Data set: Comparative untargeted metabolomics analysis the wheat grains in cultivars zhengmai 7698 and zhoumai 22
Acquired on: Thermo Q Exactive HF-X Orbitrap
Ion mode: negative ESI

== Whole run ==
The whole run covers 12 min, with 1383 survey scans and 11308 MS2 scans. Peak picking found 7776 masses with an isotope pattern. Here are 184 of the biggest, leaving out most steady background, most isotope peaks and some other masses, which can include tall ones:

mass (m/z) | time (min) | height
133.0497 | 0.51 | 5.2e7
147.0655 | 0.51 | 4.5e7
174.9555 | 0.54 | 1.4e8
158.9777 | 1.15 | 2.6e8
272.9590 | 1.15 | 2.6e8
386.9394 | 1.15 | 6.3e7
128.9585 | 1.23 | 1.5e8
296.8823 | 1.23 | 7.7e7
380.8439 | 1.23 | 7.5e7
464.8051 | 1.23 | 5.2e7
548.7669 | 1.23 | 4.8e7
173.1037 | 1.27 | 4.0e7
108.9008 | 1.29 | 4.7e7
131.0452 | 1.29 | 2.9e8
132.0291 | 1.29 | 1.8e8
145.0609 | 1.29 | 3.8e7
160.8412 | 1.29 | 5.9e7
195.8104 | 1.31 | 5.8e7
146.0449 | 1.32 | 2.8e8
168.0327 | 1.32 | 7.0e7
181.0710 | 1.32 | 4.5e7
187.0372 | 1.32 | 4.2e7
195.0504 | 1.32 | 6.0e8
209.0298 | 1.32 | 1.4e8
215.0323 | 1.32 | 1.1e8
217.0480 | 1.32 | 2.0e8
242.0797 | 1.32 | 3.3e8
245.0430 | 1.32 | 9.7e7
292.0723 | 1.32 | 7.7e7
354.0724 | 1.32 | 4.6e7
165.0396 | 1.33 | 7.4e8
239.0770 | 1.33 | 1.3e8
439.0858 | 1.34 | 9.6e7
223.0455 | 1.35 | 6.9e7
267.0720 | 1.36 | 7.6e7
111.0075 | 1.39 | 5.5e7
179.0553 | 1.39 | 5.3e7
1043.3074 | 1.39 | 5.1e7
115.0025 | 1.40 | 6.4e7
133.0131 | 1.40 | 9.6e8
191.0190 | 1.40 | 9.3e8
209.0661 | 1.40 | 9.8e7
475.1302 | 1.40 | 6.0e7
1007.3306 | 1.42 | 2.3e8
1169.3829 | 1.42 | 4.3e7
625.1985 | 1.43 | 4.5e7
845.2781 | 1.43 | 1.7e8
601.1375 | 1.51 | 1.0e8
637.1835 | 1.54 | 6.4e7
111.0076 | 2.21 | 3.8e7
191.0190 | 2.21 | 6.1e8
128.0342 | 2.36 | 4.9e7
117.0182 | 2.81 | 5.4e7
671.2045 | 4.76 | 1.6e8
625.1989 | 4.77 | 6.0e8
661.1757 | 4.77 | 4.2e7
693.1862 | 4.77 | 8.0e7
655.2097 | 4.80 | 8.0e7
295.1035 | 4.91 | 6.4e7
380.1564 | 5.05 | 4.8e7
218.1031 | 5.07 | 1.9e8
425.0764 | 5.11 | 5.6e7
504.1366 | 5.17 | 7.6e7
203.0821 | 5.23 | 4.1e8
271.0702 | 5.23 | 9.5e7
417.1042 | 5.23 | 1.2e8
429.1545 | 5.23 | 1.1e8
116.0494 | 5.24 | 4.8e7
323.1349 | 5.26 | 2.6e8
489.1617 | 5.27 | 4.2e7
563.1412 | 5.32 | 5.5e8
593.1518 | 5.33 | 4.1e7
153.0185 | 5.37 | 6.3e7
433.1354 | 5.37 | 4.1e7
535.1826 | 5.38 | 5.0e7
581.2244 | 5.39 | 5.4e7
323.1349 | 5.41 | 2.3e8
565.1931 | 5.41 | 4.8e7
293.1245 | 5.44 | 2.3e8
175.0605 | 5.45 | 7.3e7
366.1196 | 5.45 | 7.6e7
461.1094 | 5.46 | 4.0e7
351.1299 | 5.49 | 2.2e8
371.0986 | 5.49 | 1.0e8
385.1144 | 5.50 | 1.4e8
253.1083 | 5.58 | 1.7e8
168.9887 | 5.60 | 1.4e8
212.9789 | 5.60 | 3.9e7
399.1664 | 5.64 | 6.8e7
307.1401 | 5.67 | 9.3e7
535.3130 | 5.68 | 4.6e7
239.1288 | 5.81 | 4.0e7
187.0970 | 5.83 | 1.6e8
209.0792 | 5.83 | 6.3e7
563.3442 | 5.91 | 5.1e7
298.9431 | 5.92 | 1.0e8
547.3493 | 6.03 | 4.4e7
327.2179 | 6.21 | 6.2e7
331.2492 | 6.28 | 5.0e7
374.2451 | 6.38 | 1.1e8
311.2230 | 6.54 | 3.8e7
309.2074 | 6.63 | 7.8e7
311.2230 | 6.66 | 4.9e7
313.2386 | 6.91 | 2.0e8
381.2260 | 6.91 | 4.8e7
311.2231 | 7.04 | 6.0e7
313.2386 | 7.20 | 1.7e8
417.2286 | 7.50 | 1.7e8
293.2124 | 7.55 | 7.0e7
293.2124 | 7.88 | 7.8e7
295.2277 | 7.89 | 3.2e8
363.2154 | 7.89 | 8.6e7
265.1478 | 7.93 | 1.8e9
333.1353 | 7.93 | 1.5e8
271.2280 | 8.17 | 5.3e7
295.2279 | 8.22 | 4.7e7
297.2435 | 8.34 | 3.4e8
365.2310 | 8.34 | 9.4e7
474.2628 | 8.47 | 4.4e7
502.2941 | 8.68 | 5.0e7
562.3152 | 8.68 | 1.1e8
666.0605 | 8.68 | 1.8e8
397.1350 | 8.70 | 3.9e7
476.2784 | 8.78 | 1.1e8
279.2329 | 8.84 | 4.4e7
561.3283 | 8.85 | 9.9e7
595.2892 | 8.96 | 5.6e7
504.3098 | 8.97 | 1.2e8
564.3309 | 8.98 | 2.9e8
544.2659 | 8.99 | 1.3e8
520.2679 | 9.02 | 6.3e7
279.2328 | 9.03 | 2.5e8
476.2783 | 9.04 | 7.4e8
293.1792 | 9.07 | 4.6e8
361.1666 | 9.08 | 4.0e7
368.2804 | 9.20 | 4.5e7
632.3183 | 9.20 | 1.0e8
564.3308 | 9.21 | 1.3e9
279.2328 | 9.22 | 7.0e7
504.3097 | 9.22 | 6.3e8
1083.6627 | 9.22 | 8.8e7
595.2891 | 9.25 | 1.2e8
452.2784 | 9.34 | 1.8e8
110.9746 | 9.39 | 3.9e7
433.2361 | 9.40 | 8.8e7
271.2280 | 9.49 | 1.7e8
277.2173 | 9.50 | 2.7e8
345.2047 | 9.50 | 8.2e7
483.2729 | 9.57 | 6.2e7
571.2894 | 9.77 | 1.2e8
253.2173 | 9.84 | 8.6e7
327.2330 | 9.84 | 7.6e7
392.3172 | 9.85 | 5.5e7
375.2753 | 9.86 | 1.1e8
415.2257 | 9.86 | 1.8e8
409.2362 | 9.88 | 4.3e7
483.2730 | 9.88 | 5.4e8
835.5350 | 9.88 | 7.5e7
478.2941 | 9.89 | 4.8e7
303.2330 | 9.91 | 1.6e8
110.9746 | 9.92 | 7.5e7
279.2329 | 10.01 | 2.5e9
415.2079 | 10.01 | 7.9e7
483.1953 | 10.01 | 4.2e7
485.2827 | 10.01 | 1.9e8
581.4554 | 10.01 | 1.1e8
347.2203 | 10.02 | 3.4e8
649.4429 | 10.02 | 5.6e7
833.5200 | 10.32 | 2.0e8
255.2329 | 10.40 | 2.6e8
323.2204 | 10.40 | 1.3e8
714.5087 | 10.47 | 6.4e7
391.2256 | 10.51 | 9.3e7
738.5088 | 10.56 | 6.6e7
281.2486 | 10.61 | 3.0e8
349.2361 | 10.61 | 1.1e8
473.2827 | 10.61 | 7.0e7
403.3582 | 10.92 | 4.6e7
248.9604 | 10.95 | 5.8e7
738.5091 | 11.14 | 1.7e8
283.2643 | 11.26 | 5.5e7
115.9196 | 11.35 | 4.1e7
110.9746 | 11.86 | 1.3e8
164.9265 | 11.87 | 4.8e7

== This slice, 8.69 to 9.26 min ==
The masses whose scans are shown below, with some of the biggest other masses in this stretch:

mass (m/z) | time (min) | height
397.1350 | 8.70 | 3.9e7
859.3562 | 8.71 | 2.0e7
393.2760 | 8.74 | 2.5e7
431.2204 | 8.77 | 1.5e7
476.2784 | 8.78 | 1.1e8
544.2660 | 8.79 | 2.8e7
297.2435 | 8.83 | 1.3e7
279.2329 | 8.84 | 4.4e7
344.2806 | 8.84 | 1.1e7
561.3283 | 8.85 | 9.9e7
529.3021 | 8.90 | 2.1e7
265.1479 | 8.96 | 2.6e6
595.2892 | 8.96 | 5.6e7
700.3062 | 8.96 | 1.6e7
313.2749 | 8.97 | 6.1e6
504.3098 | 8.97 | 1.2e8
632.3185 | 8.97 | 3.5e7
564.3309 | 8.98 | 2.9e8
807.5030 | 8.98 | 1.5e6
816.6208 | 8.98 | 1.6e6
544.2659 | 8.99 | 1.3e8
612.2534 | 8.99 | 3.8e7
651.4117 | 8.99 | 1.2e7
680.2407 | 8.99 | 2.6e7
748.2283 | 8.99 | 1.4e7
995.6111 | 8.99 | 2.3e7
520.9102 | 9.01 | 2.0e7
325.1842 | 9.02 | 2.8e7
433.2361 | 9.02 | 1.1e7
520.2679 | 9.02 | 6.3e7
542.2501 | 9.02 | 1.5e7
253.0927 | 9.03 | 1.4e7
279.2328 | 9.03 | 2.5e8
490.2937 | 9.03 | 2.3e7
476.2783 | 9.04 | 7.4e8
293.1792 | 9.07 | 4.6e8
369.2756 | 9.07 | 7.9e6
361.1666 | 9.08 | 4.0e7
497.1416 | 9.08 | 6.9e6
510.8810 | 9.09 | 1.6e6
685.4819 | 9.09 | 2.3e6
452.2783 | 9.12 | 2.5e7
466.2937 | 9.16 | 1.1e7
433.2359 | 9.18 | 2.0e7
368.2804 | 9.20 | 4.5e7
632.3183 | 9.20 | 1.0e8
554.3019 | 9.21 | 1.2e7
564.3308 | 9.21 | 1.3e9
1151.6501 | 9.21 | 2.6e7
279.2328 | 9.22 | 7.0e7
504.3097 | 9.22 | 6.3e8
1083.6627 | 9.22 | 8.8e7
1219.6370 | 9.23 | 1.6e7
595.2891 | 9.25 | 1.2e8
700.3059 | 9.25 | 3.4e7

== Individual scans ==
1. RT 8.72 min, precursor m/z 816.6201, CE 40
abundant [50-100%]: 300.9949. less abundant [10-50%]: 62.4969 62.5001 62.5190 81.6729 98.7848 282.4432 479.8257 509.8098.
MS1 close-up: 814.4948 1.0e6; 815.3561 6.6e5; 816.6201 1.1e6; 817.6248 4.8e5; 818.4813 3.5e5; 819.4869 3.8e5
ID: Ion formula probably C45H86NO11-. This ion alone may not settle the call. Some main peaks are unassigned, so the spectrum may be mixed.

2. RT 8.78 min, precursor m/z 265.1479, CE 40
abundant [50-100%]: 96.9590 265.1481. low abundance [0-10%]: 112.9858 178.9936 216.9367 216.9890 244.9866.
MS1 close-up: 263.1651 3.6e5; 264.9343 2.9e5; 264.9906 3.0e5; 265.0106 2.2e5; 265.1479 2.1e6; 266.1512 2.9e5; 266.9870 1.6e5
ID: Tentative formulas, best first: C12H25O4S- 0.23.

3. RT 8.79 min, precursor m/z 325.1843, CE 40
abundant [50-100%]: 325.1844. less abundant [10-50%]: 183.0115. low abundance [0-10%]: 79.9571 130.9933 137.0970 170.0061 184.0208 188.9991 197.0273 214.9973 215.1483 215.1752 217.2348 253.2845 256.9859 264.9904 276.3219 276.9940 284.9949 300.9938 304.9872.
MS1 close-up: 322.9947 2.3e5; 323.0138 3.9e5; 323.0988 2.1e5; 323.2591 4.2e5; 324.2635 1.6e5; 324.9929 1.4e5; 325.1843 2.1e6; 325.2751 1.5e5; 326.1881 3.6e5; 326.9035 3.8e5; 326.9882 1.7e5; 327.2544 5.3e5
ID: Tentative formulas, best first: C18H29O3S- 0.08. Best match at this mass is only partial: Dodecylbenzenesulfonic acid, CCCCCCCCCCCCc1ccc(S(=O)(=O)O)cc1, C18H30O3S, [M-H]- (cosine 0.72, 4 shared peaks).

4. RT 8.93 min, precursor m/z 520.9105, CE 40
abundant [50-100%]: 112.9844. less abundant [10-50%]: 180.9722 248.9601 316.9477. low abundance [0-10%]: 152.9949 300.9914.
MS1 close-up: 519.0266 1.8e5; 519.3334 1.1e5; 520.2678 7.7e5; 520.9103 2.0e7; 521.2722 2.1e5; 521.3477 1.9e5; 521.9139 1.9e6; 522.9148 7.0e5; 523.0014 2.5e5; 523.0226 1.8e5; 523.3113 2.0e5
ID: Reads as inorganic or metal-containing ion. (p = 0.80)

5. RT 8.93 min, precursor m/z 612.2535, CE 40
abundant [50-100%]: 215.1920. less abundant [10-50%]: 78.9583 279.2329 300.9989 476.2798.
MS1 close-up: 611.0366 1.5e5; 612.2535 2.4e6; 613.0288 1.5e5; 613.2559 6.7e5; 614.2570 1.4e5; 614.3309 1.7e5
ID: Ion formula probably C26H48NO9P2S-. (p = 0.60).
Peak assignments: 78.9583 O3P-

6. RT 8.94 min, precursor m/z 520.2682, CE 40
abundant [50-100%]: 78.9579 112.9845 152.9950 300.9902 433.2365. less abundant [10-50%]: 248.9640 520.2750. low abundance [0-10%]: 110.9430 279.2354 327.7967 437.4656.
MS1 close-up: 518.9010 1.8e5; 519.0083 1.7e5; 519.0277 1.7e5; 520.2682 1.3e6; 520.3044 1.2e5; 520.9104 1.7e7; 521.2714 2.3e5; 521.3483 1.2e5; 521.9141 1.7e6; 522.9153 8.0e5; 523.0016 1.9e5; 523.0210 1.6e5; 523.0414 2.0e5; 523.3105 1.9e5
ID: Composition C24H43NO9P-; not identified further. A better scan would help confirm this. The spectrum may be mixed.

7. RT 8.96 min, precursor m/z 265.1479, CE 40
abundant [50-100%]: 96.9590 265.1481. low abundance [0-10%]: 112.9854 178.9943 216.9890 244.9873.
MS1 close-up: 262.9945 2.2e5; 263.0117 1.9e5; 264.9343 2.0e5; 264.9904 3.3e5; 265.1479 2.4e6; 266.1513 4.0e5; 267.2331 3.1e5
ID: Tentative formulas, best first: C12H25O4S- 0.46.

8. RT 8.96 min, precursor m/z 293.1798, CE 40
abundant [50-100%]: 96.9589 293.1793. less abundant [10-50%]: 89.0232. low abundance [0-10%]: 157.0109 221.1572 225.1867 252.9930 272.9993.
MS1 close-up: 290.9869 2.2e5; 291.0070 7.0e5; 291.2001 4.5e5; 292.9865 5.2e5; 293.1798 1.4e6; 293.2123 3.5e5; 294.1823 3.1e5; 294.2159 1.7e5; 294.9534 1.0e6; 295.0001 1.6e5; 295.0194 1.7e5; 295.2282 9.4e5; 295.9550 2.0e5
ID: Tentative formulas, best first: C14H29O4S- 0.39.

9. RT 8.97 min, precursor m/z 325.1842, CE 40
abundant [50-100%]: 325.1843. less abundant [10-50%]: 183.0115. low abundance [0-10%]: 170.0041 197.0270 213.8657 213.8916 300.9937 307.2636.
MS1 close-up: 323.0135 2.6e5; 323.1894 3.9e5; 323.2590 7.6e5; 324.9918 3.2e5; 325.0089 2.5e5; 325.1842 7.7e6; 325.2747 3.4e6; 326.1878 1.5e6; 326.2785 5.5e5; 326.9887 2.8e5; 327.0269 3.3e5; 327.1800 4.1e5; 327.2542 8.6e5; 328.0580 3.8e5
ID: Tentative formulas, best first: C18H29O3S- 0.44. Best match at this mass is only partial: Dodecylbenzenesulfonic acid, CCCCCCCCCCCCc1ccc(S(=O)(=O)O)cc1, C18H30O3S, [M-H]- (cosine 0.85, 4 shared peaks).

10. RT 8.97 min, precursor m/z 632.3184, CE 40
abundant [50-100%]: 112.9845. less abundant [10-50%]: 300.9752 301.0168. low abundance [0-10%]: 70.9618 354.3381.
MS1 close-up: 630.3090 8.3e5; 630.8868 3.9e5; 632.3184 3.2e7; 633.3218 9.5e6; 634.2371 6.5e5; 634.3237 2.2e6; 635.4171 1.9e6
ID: Composition C28H52NNaO11P-; not identified further. This ion alone may not settle the call. (p = 0.90).
Peak assignments: 112.9845 C2H2NaO4-

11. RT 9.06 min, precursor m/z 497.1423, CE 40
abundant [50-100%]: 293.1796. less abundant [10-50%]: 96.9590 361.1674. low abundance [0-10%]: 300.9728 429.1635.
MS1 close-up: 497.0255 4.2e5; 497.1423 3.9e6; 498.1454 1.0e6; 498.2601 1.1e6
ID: Tentative formulas, best first: C22H29N2O7S2- 0.24.

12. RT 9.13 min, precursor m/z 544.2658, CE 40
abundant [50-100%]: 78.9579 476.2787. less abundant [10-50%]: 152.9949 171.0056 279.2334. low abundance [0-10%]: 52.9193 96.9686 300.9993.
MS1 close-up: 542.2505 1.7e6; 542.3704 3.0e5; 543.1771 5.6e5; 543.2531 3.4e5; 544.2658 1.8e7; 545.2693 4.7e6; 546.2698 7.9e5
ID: Ion formula probably C24H44NNaO9P-. This ion alone may not settle the call.

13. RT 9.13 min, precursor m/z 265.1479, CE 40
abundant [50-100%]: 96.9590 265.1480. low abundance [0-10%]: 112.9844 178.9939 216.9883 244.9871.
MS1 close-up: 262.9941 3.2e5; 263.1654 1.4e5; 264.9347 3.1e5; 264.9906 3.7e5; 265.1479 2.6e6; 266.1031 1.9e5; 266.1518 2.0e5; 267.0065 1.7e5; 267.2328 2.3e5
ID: Tentative formulas, best first: C12H25O4S- 0.39.

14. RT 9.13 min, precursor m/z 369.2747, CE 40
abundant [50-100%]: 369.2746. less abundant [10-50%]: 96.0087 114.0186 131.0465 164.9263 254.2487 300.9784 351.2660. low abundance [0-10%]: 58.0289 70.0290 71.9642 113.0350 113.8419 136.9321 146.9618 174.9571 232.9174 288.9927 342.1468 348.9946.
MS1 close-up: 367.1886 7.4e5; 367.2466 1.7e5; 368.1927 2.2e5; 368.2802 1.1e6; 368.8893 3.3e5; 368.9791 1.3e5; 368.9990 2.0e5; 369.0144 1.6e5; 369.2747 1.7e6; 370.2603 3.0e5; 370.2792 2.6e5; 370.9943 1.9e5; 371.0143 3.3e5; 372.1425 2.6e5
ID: Unassigned.

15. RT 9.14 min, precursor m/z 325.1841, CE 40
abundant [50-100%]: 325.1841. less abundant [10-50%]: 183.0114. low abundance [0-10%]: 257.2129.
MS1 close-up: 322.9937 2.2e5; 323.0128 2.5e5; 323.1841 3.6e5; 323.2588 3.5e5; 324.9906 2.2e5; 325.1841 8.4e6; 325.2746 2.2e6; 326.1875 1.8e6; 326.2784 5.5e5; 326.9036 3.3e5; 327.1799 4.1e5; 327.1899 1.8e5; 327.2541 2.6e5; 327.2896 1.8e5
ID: C18H29O3S-; most likely C18H30O3S as [M-H]-. No structure assigned. (p = 0.98). Likely class: Benzene and substituted derivatives.
Peak assignments: 325.1841 C18H29O3S- precursor; 183.0114 C8H7O3S-
Structure candidates for C18H30O3S [M-H]-, most likely first: 4-dodecan-3-ylbenzenesulfonic acid, CCCCCCCCCC(CC)c1ccc(S(=O)(=O)O)cc1 0.17; 4-dodecan-6-ylbenzenesulfonic acid, CCCCCCC(CCCCC)c1ccc(S(=O)(=O)O)cc1 0.12; 4-dodecan-2-ylbenzenesulfonic acid, CCCCCCCCCCC(C)c1ccc(S(=O)(=O)O)cc1 0.06; Dodecylbenzenesulfonic acid, CCCCCCCCCCCCc1ccc(S(=O)(=O)O)cc1 0.05; other 0.60

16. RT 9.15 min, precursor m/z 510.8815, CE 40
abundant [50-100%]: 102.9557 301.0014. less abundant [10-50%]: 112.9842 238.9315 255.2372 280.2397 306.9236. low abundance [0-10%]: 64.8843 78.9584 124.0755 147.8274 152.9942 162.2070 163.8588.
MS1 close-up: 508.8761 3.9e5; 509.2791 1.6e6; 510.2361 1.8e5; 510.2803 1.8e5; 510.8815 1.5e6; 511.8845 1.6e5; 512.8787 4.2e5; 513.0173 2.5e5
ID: Reads as inorganic or metal-containing ion. (p = 0.80)

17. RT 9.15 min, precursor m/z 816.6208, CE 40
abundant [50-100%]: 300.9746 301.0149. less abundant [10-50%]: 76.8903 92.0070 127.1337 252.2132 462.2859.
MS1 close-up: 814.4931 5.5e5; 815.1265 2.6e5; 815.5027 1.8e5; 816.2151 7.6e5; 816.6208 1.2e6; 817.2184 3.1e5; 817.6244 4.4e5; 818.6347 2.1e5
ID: Ion formula probably C45H86NO11-. This ion alone may not settle the call. Some main peaks are unassigned, so the spectrum may be mixed.

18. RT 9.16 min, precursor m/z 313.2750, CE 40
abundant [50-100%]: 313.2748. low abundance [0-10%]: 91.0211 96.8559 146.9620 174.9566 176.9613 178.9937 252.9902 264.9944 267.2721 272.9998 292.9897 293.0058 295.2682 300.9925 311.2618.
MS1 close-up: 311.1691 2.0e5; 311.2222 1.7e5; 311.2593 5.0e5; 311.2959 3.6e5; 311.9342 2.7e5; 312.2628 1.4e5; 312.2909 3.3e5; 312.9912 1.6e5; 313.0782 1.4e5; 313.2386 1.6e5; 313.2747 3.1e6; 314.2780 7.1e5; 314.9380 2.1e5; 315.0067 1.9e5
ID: Ion formula probably C19H37O3-.

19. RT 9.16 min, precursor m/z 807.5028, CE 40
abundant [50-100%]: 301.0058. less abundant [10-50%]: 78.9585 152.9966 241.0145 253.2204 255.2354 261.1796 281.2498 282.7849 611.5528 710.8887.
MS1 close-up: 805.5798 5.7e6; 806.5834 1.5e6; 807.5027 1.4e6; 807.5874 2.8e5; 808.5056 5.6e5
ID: Ion formula probably C41H76O13P-.

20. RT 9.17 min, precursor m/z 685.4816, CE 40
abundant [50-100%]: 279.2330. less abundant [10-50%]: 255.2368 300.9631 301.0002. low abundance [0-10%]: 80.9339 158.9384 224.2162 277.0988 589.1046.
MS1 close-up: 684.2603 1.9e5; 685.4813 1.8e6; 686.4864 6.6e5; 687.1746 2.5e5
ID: Ion formula probably C38H70O8P-.

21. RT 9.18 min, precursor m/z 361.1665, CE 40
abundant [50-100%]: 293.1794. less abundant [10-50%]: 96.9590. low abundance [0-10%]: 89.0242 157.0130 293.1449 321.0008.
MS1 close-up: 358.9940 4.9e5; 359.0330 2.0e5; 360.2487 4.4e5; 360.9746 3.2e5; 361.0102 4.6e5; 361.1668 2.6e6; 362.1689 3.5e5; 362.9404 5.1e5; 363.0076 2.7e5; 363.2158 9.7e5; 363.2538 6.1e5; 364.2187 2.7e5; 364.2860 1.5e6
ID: Ion formula probably C15H30NaO6S-. This ion alone may not settle the call.

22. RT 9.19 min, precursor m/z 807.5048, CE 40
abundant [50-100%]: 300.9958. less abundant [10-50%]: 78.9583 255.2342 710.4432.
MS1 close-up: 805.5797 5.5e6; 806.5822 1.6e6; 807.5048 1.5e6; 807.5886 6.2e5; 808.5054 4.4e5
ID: C41H76O13P-; most likely C41H77O13P as [M-H]-. No structure assigned. (p = 0.77). Likely class: Glycerophospholipids. A better scan would help confirm this.
Peak assignments: 300.9958 C7H10O11P-; 78.9583 O3P-

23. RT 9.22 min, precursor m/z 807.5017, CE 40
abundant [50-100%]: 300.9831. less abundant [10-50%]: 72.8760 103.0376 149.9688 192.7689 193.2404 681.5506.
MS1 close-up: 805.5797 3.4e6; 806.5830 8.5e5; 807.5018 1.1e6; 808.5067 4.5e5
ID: Ion formula probably C41H76O13P-. A better scan would help confirm this. Some main peaks are unassigned, so the spectrum may be mixed.

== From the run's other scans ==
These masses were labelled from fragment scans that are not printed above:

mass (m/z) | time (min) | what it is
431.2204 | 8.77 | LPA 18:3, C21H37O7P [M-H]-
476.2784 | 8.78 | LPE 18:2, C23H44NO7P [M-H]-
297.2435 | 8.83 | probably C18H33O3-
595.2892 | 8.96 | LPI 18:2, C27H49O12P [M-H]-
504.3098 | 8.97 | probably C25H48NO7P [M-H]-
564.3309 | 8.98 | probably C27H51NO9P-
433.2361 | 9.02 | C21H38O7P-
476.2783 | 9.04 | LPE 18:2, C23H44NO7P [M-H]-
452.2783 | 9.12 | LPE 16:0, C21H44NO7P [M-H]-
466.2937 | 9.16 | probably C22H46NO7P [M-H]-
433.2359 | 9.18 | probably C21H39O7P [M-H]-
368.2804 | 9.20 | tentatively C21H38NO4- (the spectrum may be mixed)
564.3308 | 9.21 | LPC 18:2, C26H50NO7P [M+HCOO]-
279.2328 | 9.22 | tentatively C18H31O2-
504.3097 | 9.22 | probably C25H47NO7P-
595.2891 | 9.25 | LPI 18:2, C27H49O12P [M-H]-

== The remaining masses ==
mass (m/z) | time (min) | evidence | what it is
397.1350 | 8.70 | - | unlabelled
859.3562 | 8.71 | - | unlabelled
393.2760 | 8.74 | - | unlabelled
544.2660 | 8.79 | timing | probably [M-H+HCOONa]- of the molecule that gives 476.2784 (LPE 18:2)
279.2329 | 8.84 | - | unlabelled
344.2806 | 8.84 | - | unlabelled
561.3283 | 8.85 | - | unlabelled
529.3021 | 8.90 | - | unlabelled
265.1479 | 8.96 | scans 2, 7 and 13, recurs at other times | unlabelled (perhaps background, or a peak's tail)
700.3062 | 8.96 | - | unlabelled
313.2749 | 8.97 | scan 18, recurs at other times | tentatively C19H37O3- (perhaps background, or a peak's tail)
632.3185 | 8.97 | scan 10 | probably C28H52NNaO11P-
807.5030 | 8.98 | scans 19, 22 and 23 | probably C41H77O13P [M-H]-
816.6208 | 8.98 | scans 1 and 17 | tentatively C45H86NO11- (the spectrum may be mixed)
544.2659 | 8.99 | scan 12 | tentatively C24H44NNaO9P-
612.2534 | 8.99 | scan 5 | tentatively C26H48NO9P2S-
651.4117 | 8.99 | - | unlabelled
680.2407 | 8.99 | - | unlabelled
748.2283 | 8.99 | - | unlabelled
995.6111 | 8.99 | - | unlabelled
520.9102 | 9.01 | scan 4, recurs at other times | probably an inorganic or metal-containing ion (perhaps background, or a peak's tail)
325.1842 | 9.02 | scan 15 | probably C18H30O3S [M-H]-
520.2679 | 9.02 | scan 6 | probably C24H43NO9P- (the spectrum may be mixed)
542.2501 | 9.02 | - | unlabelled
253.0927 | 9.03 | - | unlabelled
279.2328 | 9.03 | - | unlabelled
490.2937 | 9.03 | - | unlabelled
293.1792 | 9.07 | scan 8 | unlabelled
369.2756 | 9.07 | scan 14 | unlabelled
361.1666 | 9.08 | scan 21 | tentatively C15H30NaO6S-
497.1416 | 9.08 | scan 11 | unlabelled
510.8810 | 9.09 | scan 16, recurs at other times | probably an inorganic or metal-containing ion (perhaps background, or a peak's tail)
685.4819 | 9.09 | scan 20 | tentatively C38H70O8P-
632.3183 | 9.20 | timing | probably [M+HCOO+HCOONa]- of the molecule that gives 564.3308 (LPC 18:2)
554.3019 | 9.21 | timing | probably [M+Cl]- of the molecule that gives 564.3308 (LPC 18:2)
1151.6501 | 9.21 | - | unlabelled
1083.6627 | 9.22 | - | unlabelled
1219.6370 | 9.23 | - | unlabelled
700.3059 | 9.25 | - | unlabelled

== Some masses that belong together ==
- At 8.78 min, 2 masses probably come from one molecule, LPE 18:2 (C23H44NO7P): 476.2784 [M-H]- and 544.2660 [M-H+HCOONa]-.
- At 9.21 min, 3 masses probably come from one molecule, LPC 18:2 (C26H50NO7P): 564.3308 [M+HCOO]-, 554.3019 [M+Cl]- and 632.3183 [M+HCOO+HCOONa]-.